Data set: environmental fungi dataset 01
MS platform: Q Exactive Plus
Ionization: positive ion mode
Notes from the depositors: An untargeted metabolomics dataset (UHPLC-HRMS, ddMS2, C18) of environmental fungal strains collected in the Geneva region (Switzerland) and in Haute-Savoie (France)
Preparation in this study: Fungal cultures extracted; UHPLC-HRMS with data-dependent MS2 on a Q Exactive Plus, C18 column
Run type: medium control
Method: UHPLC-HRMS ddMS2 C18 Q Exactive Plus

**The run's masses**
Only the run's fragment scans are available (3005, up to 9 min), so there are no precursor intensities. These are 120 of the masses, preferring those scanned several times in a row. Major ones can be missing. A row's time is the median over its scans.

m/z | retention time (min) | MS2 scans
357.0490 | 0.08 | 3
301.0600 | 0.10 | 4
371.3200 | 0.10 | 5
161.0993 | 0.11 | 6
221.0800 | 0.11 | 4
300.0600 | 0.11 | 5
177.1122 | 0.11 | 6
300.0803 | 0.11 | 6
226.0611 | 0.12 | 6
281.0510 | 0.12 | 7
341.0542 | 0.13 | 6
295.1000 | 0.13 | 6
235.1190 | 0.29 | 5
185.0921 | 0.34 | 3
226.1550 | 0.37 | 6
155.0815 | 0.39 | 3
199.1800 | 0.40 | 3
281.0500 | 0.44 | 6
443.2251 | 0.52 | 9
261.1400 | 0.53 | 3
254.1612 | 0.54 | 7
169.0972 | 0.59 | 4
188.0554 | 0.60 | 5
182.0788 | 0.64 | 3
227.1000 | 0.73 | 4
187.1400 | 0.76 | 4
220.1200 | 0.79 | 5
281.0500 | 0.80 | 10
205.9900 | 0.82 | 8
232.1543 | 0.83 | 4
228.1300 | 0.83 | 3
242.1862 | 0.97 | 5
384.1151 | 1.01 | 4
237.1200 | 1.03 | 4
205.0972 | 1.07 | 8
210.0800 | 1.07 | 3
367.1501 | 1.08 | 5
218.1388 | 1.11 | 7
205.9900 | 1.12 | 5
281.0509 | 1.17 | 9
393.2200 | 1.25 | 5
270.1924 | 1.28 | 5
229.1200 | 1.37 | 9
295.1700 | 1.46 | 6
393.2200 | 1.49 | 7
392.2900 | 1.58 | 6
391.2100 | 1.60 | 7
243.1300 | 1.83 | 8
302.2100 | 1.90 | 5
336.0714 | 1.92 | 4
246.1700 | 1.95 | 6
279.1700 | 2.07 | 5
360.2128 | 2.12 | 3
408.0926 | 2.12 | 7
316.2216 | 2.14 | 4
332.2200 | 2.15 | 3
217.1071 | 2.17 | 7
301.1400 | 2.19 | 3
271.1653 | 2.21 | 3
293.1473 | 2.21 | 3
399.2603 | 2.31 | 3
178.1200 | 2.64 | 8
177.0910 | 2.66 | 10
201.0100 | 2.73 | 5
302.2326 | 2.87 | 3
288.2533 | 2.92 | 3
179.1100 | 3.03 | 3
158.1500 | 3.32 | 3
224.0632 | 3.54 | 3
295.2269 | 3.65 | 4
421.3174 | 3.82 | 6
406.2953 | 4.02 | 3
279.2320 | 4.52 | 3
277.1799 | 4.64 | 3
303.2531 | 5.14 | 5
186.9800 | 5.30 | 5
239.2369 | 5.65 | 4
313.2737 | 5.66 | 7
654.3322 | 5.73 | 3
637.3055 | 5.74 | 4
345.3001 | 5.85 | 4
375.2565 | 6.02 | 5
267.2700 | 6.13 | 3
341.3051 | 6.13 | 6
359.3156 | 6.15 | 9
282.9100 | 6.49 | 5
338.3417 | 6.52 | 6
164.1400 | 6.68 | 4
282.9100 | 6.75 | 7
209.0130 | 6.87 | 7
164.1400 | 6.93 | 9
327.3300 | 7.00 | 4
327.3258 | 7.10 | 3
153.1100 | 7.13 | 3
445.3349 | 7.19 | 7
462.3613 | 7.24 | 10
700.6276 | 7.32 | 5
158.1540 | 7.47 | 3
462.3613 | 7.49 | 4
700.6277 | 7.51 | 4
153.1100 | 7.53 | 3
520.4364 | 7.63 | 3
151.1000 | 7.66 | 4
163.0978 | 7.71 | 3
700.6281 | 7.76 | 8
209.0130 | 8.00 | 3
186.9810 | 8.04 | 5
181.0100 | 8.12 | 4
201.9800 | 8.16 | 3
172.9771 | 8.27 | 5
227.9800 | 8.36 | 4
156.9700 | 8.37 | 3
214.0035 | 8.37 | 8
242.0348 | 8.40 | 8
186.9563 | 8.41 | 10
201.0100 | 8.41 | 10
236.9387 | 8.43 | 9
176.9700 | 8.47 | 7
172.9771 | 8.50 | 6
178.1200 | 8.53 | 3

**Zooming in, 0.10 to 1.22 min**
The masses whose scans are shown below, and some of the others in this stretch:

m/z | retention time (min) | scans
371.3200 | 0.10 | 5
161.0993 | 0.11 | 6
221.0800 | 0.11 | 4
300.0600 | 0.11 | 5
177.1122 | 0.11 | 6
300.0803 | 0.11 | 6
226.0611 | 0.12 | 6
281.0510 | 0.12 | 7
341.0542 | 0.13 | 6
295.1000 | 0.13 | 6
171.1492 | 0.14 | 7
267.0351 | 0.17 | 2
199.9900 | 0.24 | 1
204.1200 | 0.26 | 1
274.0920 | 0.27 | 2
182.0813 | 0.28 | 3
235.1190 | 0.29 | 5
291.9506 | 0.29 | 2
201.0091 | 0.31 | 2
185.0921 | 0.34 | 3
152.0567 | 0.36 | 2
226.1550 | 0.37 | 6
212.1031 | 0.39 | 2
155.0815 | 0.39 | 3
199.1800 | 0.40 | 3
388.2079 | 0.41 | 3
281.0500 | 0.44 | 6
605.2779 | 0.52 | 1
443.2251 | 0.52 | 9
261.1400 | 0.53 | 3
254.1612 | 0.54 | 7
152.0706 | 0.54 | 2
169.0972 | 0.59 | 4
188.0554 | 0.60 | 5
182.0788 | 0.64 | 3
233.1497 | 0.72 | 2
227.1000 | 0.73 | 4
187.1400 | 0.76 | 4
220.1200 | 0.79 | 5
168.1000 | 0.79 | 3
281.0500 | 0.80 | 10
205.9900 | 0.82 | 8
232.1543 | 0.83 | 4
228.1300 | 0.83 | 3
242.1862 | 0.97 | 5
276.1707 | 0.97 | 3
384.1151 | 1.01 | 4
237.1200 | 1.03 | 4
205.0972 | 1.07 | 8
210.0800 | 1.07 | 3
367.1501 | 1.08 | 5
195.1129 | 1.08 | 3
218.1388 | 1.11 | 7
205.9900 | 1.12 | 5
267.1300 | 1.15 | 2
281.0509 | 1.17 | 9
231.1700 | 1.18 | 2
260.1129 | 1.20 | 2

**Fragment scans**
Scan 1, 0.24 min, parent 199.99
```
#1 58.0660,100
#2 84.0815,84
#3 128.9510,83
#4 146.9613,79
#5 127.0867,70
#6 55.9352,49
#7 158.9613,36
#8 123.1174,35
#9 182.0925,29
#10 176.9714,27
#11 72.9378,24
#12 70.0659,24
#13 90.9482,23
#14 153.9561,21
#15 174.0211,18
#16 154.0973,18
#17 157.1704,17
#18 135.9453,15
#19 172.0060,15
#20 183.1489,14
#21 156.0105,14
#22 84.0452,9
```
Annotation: Reads as iron adduct ion (FeC8H9ONa+).

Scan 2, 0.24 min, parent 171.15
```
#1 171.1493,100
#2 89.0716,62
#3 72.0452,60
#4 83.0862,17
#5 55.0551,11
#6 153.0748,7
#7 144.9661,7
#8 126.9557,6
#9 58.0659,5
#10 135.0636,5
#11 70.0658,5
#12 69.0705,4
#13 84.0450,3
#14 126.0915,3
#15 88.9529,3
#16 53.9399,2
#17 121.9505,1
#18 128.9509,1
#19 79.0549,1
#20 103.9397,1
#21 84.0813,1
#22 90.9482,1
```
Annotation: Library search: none. Formula: undetermined.

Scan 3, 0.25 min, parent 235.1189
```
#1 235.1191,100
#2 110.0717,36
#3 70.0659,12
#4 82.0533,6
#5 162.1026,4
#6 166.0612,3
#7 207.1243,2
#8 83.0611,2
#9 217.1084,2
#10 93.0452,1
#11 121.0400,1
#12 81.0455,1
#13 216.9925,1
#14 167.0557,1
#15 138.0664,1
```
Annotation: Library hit: Cyclo(his-pro); C11H14N4O2; [M+H]+; c1nc[nH]c1CC1NC(=O)C2CCCN2C1=O.
Assigned peaks: 70.0659 = C4H8N+; 81.0455 = C4H5N2+; 83.0611 = C4H7N2+; 93.0452 = C5H5N2+; 110.0717 = C5H8N3+; 121.0400 = C6H5N2O+; 138.0664 = C6H8N3O+ (loss of C5H7NO); 162.1026 = C9H12N3+ (loss of C2H3NO2); 166.0612 = C7H8N3O2+ (loss of C4H7N); 207.1243 = C10H15N4O+ (loss of CO); 217.1084 = C11H13N4O+ (loss of H2O); 235.1191 = C11H15N4O2+ (precursor)

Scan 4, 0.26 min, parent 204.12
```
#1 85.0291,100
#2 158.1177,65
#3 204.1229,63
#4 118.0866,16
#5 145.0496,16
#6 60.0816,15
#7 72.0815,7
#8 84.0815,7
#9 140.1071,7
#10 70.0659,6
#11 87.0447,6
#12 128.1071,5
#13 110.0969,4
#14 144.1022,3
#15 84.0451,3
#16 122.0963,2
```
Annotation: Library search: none. Formula: undetermined.

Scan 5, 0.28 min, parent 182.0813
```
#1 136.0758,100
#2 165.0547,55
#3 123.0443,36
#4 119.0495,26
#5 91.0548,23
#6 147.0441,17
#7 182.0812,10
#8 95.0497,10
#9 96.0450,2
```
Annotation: C9H11NO3, seen as [M+H]+. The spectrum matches Tyrosine, NC(Cc1ccc(O)cc1)C(=O)O (MSI level 2). Belongs to Organic acids and derivatives > Carboxylic acids and derivatives.
Assigned peaks: 91.0548 = C7H7+ (loss of C2H5NO3); 95.0497 = C6H7O+ (loss of C3H5NO2); 119.0495 = C8H7O+ (loss of CH5NO2); 123.0443 = C7H7O2+ (loss of C2H5NO); 136.0758 = C8H10NO+ (loss of CH2O2); 147.0441 = C9H7O2+ (loss of H2O + NH3); 165.0547 = C9H9O3+ (loss of NH3); 182.0812 = C9H12NO3+ (precursor)

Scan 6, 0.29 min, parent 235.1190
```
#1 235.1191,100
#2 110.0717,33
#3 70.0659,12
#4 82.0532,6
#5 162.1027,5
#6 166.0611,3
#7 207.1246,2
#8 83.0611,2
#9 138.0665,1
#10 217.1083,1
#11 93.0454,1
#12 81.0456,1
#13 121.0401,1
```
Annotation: Level 2: Cyclo(his-pro) | C11H14N4O2 | [M+H]+ | n1c[nH]c(CC2NC(=O)C3CCCN3C2=O)c1. (Organic acids and derivatives > Carboxylic acids and derivatives).
Assigned peaks: 70.0659 = C4H8N+; 81.0456 = C4H5N2+; 83.0611 = C4H7N2+; 93.0454 = C5H5N2+; 110.0717 = C5H8N3+; 121.0401 = C6H5N2O+; 138.0665 = C6H8N3O+ (loss of C5H7NO); 162.1027 = C9H12N3+ (loss of C2H3NO2); 166.0611 = C7H8N3O2+ (loss of C4H7N); 207.1246 = C10H15N4O+ (loss of CO); 217.1083 = C11H13N4O+ (loss of H2O); 235.1191 = C11H15N4O2+ (precursor)

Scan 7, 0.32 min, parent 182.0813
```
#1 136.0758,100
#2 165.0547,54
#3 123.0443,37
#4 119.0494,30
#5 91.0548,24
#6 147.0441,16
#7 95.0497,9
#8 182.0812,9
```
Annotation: Precursor ion composition C9H12NO3+; no structure assigned.
Assigned peaks: 91.0548 = C7H7+ (loss of C2H5NO3); 95.0497 = C6H7O+ (loss of C3H5NO2); 119.0494 = C8H7O+ (loss of CH5NO2); 123.0443 = C7H7O2+ (loss of C2H5NO); 136.0758 = C8H10NO+ (loss of CH2O2); 147.0441 = C9H7O2+ (loss of H2O + NH3); 165.0547 = C9H9O3+ (loss of NH3); 182.0812 = C9H12NO3+ (precursor)

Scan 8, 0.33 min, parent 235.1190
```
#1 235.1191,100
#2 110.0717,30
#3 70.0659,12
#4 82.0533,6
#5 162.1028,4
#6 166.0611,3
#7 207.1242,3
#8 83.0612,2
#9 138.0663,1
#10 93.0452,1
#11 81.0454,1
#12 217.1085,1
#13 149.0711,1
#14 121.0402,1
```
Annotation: Putatively Cyclo(his-pro) (C11H14N4O2, [M+H]+): O=C1NC(Cc2cnc[nH]2)C(=O)N2CCCC12. Compound class: Carboxylic acids and derivatives.
Assigned peaks: 70.0659 = C4H8N+; 81.0454 = C4H5N2+; 83.0612 = C4H7N2+; 93.0452 = C5H5N2+; 110.0717 = C5H8N3+; 121.0402 = C6H5N2O+; 138.0663 = C6H8N3O+ (loss of C5H7NO); 149.0711 = C8H9N2O+ (loss of C3H6N2O); 162.1028 = C9H12N3+ (loss of C2H3NO2); 166.0611 = C7H8N3O2+ (loss of C4H7N); 207.1242 = C10H15N4O+ (loss of CO); 217.1085 = C11H13N4O+ (loss of H2O); 235.1191 = C11H15N4O2+ (precursor)

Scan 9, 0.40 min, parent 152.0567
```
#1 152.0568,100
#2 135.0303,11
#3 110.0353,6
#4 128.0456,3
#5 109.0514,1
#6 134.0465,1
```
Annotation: [M+H]+ of guanine (C5H5N5O); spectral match. c1nc2[nH]c(N)nc(=O)c2[nH]1 No standard was run, so an isomer is possible.
Assigned peaks: 109.0514 = C4H5N4+ (loss of HNCO); 110.0353 = C4H4N3O+ (loss of CH2N2); 134.0465 = C5H4N5+ (loss of H2O); 135.0303 = C5H3N4O+ (loss of NH3); 152.0568 = C5H6N5O+ (precursor)

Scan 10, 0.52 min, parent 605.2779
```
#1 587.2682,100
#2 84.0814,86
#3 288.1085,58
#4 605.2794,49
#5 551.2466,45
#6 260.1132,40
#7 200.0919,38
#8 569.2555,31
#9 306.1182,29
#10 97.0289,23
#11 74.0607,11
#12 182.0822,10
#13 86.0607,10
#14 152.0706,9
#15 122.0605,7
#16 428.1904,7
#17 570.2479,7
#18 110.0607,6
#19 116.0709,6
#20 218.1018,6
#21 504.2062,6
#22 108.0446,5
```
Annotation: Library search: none. Formula: undetermined.

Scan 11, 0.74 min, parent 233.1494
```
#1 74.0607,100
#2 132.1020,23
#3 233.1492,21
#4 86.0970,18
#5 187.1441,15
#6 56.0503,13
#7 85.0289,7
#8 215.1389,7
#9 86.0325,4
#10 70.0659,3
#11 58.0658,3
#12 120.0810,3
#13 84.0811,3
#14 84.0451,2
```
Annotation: [M+H]+, C10H20N2O4, C(CC(C)C)(NC(=O)C(N)C(C)O)C(=O)O, Threonylleucine [level 2] A positional isomer or stereoisomer could give the same spectrum. Compound class: Carboxylic acids and derivatives.
Assigned peaks: 56.0503 = C3H6N+; 58.0658 = C3H8N+; 70.0659 = C4H8N+; 74.0607 = C3H8NO+; 84.0451 = C4H6NO+; 84.0811 = C5H10N+; 85.0289 = C4H5O2+; 86.0970 = C5H12N+; 132.1020 = C6H14NO2+; 187.1441 = C9H19N2O2+ (loss of CH2O2); 215.1389 = C10H19N2O3+ (loss of H2O); 233.1492 = C10H21N2O4+ (precursor)

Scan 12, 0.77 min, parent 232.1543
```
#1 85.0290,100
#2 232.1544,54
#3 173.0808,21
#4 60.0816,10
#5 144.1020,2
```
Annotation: CAR 4:0, C11H21NO4, [M+H]+; acylcarnitine by its class-specific fragments.
Assigned peaks: 60.0816 = C3H10N+; 85.0290 = C4H5O2+; 173.0808 = C8H13O4+ (loss of C3H9N); 232.1544 = C11H22NO4+ (precursor)

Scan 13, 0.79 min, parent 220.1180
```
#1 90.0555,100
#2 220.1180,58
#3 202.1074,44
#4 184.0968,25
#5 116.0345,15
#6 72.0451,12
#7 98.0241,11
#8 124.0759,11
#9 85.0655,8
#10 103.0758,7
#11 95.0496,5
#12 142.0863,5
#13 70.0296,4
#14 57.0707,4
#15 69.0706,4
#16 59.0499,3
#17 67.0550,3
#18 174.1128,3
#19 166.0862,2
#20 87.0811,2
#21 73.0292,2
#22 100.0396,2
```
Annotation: Neutral formula C9H17NO5 ([M+H]+); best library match pantothenic acid, SMILES CC(C)(CO)C(O)C(=O)NCCC(=O)O.
Assigned peaks: 57.0707 = C4H9+; 59.0499 = C3H7O+; 67.0550 = C5H7+; 69.0706 = C5H9+; 70.0296 = C3H4NO+; 72.0451 = C3H6NO+; 73.0292 = C3H5O2+; 85.0655 = C5H9O+; 87.0811 = C5H11O+; 90.0555 = C3H8NO2+; 95.0496 = C6H7O+; 98.0241 = C4H4NO2+; 100.0396 = C4H6NO2+; 103.0758 = C5H11O2+ from *C(O)C(C)(C)CO; 116.0345 = C4H6NO3+ from *C(=O)NCCC(=O)O; 124.0759 = C7H10NO+; 142.0863 = C7H12NO2+ (loss of C2H6O3); 166.0862 = C9H12NO2+ (loss of 3 H2O); 174.1128 = C8H16NO3+ (loss of CH2O2); 184.0968 = C9H14NO3+ (loss of 2 H2O); 202.1074 = C9H16NO4+ (loss of H2O); 220.1180 = C9H18NO5+ (precursor)

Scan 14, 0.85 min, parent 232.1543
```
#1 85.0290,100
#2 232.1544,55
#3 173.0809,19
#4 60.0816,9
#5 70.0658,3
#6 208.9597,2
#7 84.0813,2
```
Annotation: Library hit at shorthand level: CAR 4:0 | C11H22NO4 | [M]+.
Assigned peaks: 60.0816 = C3H10N+; 85.0290 = C4H5O2+; 173.0809 = C8H13O4+ (loss of C3H9N); 232.1544 = C11H22NO4+ (precursor)

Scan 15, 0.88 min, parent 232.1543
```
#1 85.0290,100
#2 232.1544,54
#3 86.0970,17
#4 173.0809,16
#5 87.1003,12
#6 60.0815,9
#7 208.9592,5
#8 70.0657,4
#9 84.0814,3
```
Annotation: Lipid CAR 4:0 (C11H22NO4, [M]+), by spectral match.
Assigned peaks: 60.0815 = C3H10N+; 85.0290 = C4H5O2+; 173.0809 = C8H13O4+ (loss of C3H9N); 232.1544 = C11H22NO4+ (precursor)

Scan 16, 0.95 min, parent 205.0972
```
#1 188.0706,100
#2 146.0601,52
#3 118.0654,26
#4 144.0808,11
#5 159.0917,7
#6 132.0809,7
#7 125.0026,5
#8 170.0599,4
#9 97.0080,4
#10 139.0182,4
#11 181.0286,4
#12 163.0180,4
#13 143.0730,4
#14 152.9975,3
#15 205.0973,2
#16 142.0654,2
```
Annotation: Level 2: Tryptophan | C11H12N2O2 | [M+H]+ | NC(Cc1c[nH]c2ccccc12)C(=O)O The isomer O=C(O)CNCc1c[nH]c2ccccc12 fits about as well.
Assigned peaks: 118.0654 = C8H8N+ (loss of C3H5NO2); 132.0809 = C9H10N+ (loss of C2H3NO2); 142.0654 = C10H8N+ (loss of CH5NO2); 144.0808 = C10H10N+ (loss of CH3NO2); 146.0601 = C9H8NO+ (loss of C2H5NO); 159.0917 = C10H11N2+ (loss of CH2O2); 170.0599 = C11H8NO+ (loss of H2O + NH3); 188.0706 = C11H10NO2+ (loss of NH3); 205.0973 = C11H13N2O2+ (precursor)

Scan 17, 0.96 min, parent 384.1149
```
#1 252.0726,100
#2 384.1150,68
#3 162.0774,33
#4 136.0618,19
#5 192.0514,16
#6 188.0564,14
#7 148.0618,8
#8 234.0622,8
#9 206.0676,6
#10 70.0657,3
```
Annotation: [M+H]+ of S-N6-succinyladenosine (C14H17N5O8); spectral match. O=C(O)CC(Nc1ncnc2c1ncn2C1OC(CO)C(O)C1O)C(=O)O. Belongs to Nucleosides, nucleotides, and analogues > Purine nucleosides.
Assigned peaks: 136.0618 = C5H6N5+ protonated adenine; 206.0676 = C8H8N5O2+; 252.0726 = C9H10N5O4+ from *n1cnc2c(NC(CC(=O)O)C(=O)O)ncnc21; 384.1150 = C14H18N5O8+ (precursor)

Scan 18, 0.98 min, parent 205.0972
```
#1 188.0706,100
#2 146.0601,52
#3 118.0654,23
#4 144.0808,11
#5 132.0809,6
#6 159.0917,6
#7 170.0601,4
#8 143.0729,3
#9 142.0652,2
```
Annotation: Level 2: Tryptophan | C11H12N2O2 | [M+H]+ | c1ccc2[nH]cc(CC(N)C(=O)O)c2c1 Ambiguous: O=C(O)CNCc1c[nH]c2ccccc12 fits too. (Organoheterocyclic compounds > Indoles and derivatives).
Assigned peaks: 118.0654 = C8H8N+ (loss of C3H5NO2); 132.0809 = C9H10N+ (loss of C2H3NO2); 142.0652 = C10H8N+ (loss of CH5NO2); 144.0808 = C10H10N+ (loss of CH3NO2); 146.0601 = C9H8NO+ (loss of C2H5NO); 159.0917 = C10H11N2+ (loss of CH2O2); 170.0601 = C11H8NO+ (loss of H2O + NH3); 188.0706 = C11H10NO2+ (loss of NH3)

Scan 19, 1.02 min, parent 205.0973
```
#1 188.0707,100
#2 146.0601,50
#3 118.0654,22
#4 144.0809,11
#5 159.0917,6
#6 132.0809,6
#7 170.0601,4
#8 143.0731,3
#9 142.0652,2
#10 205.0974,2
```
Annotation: [M+H]+ of Tryptophan (C11H12N2O2); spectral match. NC(Cc1c[nH]c2ccccc12)C(=O)O Could also be O=C(O)CNCc1c[nH]c2ccccc12. Class: Organoheterocyclic compounds > Indoles and derivatives.
Assigned peaks: 118.0654 = C8H8N+ (loss of C3H5NO2); 132.0809 = C9H10N+ (loss of C2H3NO2); 142.0652 = C10H8N+ (loss of CH5NO2); 144.0809 = C10H10N+ (loss of CH3NO2); 146.0601 = C9H8NO+ (loss of C2H5NO); 159.0917 = C10H11N2+ (loss of CH2O2); 170.0601 = C11H8NO+ (loss of H2O + NH3); 188.0707 = C11H10NO2+ (loss of NH3); 205.0974 = C11H13N2O2+ (precursor)

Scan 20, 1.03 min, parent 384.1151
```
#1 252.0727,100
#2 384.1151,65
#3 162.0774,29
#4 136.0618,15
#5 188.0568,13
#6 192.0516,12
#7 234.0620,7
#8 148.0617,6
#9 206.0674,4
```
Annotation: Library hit: S-N6-succinyladenosine; C14H17N5O8; [M+H]+; O=C(O)CC(Nc1ncnc2c1ncn2C1OC(CO)C(O)C1O)C(=O)O. Compound class: Purine nucleosides.
Assigned peaks: 136.0618 = C5H6N5+ protonated adenine; 188.0568 = C8H6N5O+; 206.0674 = C8H8N5O2+; 252.0727 = C9H10N5O4+ from *n1cnc2c(NC(CC(=O)O)C(=O)O)ncnc21; 384.1151 = C14H18N5O8+ (precursor)

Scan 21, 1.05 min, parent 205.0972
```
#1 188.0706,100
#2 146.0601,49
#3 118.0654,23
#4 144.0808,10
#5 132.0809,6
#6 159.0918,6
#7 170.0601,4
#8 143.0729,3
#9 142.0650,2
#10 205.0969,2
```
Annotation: [M+H]+, C11H12N2O2, c1(CC(N)C(=O)O)c[nH]c2ccccc12, Tryptophan [level 2] Could also be O=C(O)CNCc1c[nH]c2ccccc12.
Assigned peaks: 118.0654 = C8H8N+ (loss of C3H5NO2); 132.0809 = C9H10N+ (loss of C2H3NO2); 142.0650 = C10H8N+ (loss of CH5NO2); 144.0808 = C10H10N+ (loss of CH3NO2); 146.0601 = C9H8NO+ (loss of C2H5NO); 159.0918 = C10H11N2+ (loss of CH2O2); 170.0601 = C11H8NO+ (loss of H2O + NH3); 188.0706 = C11H10NO2+ (loss of NH3); 205.0969 = C11H13N2O2+ (precursor)

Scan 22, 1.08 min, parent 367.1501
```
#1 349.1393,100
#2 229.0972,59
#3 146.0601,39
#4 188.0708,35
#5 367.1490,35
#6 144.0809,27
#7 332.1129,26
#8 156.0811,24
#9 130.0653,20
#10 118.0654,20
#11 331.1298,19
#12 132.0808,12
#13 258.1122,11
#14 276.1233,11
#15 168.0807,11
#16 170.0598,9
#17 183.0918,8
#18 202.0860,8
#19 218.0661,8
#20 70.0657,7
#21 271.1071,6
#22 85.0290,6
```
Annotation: C17H23N2O7+ fits the precursor's mass; [M+H]+ of C17H22N2O7. Structure not assigned.
Assigned peaks: 70.0657 = C4H8N+; 85.0290 = C4H5O2+; 118.0654 = C8H8N+; 130.0653 = C9H8N+; 132.0808 = C9H10N+; 144.0809 = C10H10N+; 146.0601 = C9H8NO+; 156.0811 = C11H10N+; 168.0807 = C12H10N+; 170.0598 = C11H8NO+; 183.0918 = C12H11N2+; 188.0708 = C11H10NO2+; 202.0860 = C12H12NO2+; 218.0661 = C8H12NO6+; 229.0972 = C13H13N2O2+; 258.1122 = C15H16NO3+; 276.1233 = C15H18NO4+ (loss of C2H5NO3); 331.1298 = C17H19N2O5+ (loss of 2 H2O); 332.1129 = C17H18NO6+ (loss of H2O + NH3); 349.1393 = C17H21N2O6+ (loss of H2O); 367.1490 = C17H23N2O7+ (precursor)

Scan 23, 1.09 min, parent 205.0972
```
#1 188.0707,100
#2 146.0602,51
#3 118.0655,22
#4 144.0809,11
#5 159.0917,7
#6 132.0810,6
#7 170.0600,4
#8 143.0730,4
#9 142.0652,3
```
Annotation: Putatively Tryptophan (C11H12N2O2, [M+H]+): NC(Cc1c[nH]c2ccccc12)C(=O)O Could also be O=C(O)CNCc1c[nH]c2ccccc12. (Indoles and derivatives).
Assigned peaks: 118.0655 = C8H8N+ (loss of C3H5NO2); 132.0810 = C9H10N+ (loss of C2H3NO2); 142.0652 = C10H8N+ (loss of CH5NO2); 144.0809 = C10H10N+ (loss of CH3NO2); 146.0602 = C9H8NO+ (loss of C2H5NO); 159.0917 = C10H11N2+ (loss of CH2O2); 170.0600 = C11H8NO+ (loss of H2O + NH3); 188.0707 = C11H10NO2+ (loss of NH3)

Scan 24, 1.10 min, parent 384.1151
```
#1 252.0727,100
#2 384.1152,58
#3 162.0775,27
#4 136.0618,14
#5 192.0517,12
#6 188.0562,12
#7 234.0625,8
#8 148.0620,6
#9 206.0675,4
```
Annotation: C14H17N5O8, seen as [M+H]+. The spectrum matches S-N6-succinyladenosine, O=C(O)CC(Nc1ncnc2c1ncn2C1OC(CO)C(O)C1O)C(=O)O (MSI level 2). Class: Nucleosides, nucleotides, and analogues / Purine nucleosides.
Assigned peaks: 136.0618 = C5H6N5+ protonated adenine; 148.0620 = C6H6N5+; 162.0775 = C7H8N5+; 206.0675 = C8H8N5O2+; 234.0625 = C9H8N5O3+; 252.0727 = C9H10N5O4+ from *n1cnc2c(NC(CC(=O)O)C(=O)O)ncnc21; 384.1152 = C14H18N5O8+ (precursor)

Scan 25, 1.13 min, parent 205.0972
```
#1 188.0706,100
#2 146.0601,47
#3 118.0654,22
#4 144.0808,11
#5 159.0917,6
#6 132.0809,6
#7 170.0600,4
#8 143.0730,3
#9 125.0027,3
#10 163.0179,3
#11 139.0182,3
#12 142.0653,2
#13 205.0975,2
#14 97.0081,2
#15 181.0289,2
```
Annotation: C11H12N2O2, seen as [M+H]+. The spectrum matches Tryptophan, NC(Cc1c[nH]c2ccccc12)C(=O)O (MSI level 2). The spectrum does not separate it from O=C(O)CNCc1c[nH]c2ccccc12. Compound class: Indoles and derivatives.
Assigned peaks: 118.0654 = C8H8N+ (loss of C3H5NO2); 132.0809 = C9H10N+ (loss of C2H3NO2); 142.0653 = C10H8N+ (loss of CH5NO2); 144.0808 = C10H10N+ (loss of CH3NO2); 146.0601 = C9H8NO+ (loss of C2H5NO); 159.0917 = C10H11N2+ (loss of CH2O2); 170.0600 = C11H8NO+ (loss of H2O + NH3); 188.0706 = C11H10NO2+ (loss of NH3); 205.0975 = C11H13N2O2+ (precursor)

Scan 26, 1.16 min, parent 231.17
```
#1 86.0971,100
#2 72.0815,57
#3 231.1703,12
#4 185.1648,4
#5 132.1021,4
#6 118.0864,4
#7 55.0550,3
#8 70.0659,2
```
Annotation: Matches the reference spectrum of Leucylvaline. Formula C11H22N2O3, ion [M+H]+, structure CC(C)CC(N)C(=O)NC(C(=O)O)C(C)C. The spectrum does not separate it from CCCCNCC(=O)NC(C(=O)O)C(C)C. (Organic acids and derivatives / Carboxylic acids and derivatives).
Assigned peaks: 55.0550 = C4H7+; 70.0659 = C4H8N+; 72.0815 = C4H10N+; 86.0971 = C5H12N+; 118.0864 = C5H12NO2+; 132.1021 = C6H14NO2+ (loss of C5H9NO); 185.1648 = C10H21N2O+ (loss of CH2O2); 231.1703 = C11H23N2O3+ (precursor)

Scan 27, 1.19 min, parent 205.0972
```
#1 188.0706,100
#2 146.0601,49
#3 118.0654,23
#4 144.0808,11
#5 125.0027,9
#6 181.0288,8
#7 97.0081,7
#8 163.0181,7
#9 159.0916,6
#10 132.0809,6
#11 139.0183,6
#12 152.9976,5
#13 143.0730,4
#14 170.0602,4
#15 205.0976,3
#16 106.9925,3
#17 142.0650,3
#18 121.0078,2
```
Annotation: [M+H]+, C11H12N2O2, NC(Cc1c[nH]c2ccccc12)C(=O)O, Tryptophan [level 2] The isomer O=C(O)CNCc1c[nH]c2ccccc12 fits about as well.
Assigned peaks: 118.0654 = C8H8N+ (loss of C3H5NO2); 132.0809 = C9H10N+ (loss of C2H3NO2); 142.0650 = C10H8N+ (loss of CH5NO2); 144.0808 = C10H10N+ (loss of CH3NO2); 146.0601 = C9H8NO+ (loss of C2H5NO); 159.0916 = C10H11N2+ (loss of CH2O2); 170.0602 = C11H8NO+ (loss of H2O + NH3); 188.0706 = C11H10NO2+ (loss of NH3); 205.0976 = C11H13N2O2+ (precursor)

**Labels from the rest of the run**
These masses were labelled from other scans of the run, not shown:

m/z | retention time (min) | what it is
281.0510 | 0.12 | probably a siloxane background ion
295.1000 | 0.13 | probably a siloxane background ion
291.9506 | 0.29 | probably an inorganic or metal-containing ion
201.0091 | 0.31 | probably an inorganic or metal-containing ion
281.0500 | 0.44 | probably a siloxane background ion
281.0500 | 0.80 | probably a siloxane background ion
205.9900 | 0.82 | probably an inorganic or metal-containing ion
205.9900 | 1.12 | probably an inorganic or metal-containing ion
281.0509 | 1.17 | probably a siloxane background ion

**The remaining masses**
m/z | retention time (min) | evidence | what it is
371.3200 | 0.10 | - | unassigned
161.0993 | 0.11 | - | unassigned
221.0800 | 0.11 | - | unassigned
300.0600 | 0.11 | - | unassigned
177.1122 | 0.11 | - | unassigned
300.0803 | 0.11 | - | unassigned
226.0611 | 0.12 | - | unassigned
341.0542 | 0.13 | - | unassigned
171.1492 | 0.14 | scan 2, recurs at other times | unassigned (perhaps background, or a peak's tail)
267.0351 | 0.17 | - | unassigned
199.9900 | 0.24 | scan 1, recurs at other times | probably an iron adduct ion (perhaps background, or a peak's tail)
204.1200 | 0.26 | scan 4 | unassigned
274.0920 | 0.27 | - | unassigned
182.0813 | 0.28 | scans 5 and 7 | putatively Tyrosine, C9H11NO3 [M+H]+
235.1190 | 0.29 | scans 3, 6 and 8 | putatively Cyclo(his-pro), C11H14N4O2 [M+H]+
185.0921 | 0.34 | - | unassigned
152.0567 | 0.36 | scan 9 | putatively guanine, C5H5N5O [M+H]+
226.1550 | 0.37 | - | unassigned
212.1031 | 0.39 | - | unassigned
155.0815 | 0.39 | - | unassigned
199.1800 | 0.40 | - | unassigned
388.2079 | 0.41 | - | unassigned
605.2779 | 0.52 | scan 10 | unassigned
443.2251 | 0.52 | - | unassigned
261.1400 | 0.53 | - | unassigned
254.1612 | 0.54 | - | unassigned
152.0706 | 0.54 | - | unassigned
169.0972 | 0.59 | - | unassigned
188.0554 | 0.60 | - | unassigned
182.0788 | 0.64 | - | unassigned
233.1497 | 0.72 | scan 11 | putatively Threonylleucine or an isomer, C10H20N2O4 [M+H]+
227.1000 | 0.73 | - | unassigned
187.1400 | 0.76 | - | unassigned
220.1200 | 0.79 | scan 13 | putatively pantothenic acid, C9H17NO5 [M+H]+
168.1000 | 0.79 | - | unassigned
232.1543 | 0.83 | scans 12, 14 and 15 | CAR 4:0, C11H21NO4 [M+H]+
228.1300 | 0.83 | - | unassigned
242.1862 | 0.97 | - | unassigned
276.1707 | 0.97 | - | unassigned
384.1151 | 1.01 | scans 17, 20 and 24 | putatively S-N6-succinyladenosine, C14H17N5O8 [M+H]+
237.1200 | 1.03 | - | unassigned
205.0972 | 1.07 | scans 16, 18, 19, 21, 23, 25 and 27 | putatively Tryptophan or an isomer, C11H12N2O2 [M+H]+
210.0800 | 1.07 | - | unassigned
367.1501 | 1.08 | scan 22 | probably C17H22N2O7 [M+H]+
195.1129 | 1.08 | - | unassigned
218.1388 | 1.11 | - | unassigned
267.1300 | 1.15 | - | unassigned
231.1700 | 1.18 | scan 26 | putatively Leucylvaline or an isomer, C11H22N2O3 [M+H]+
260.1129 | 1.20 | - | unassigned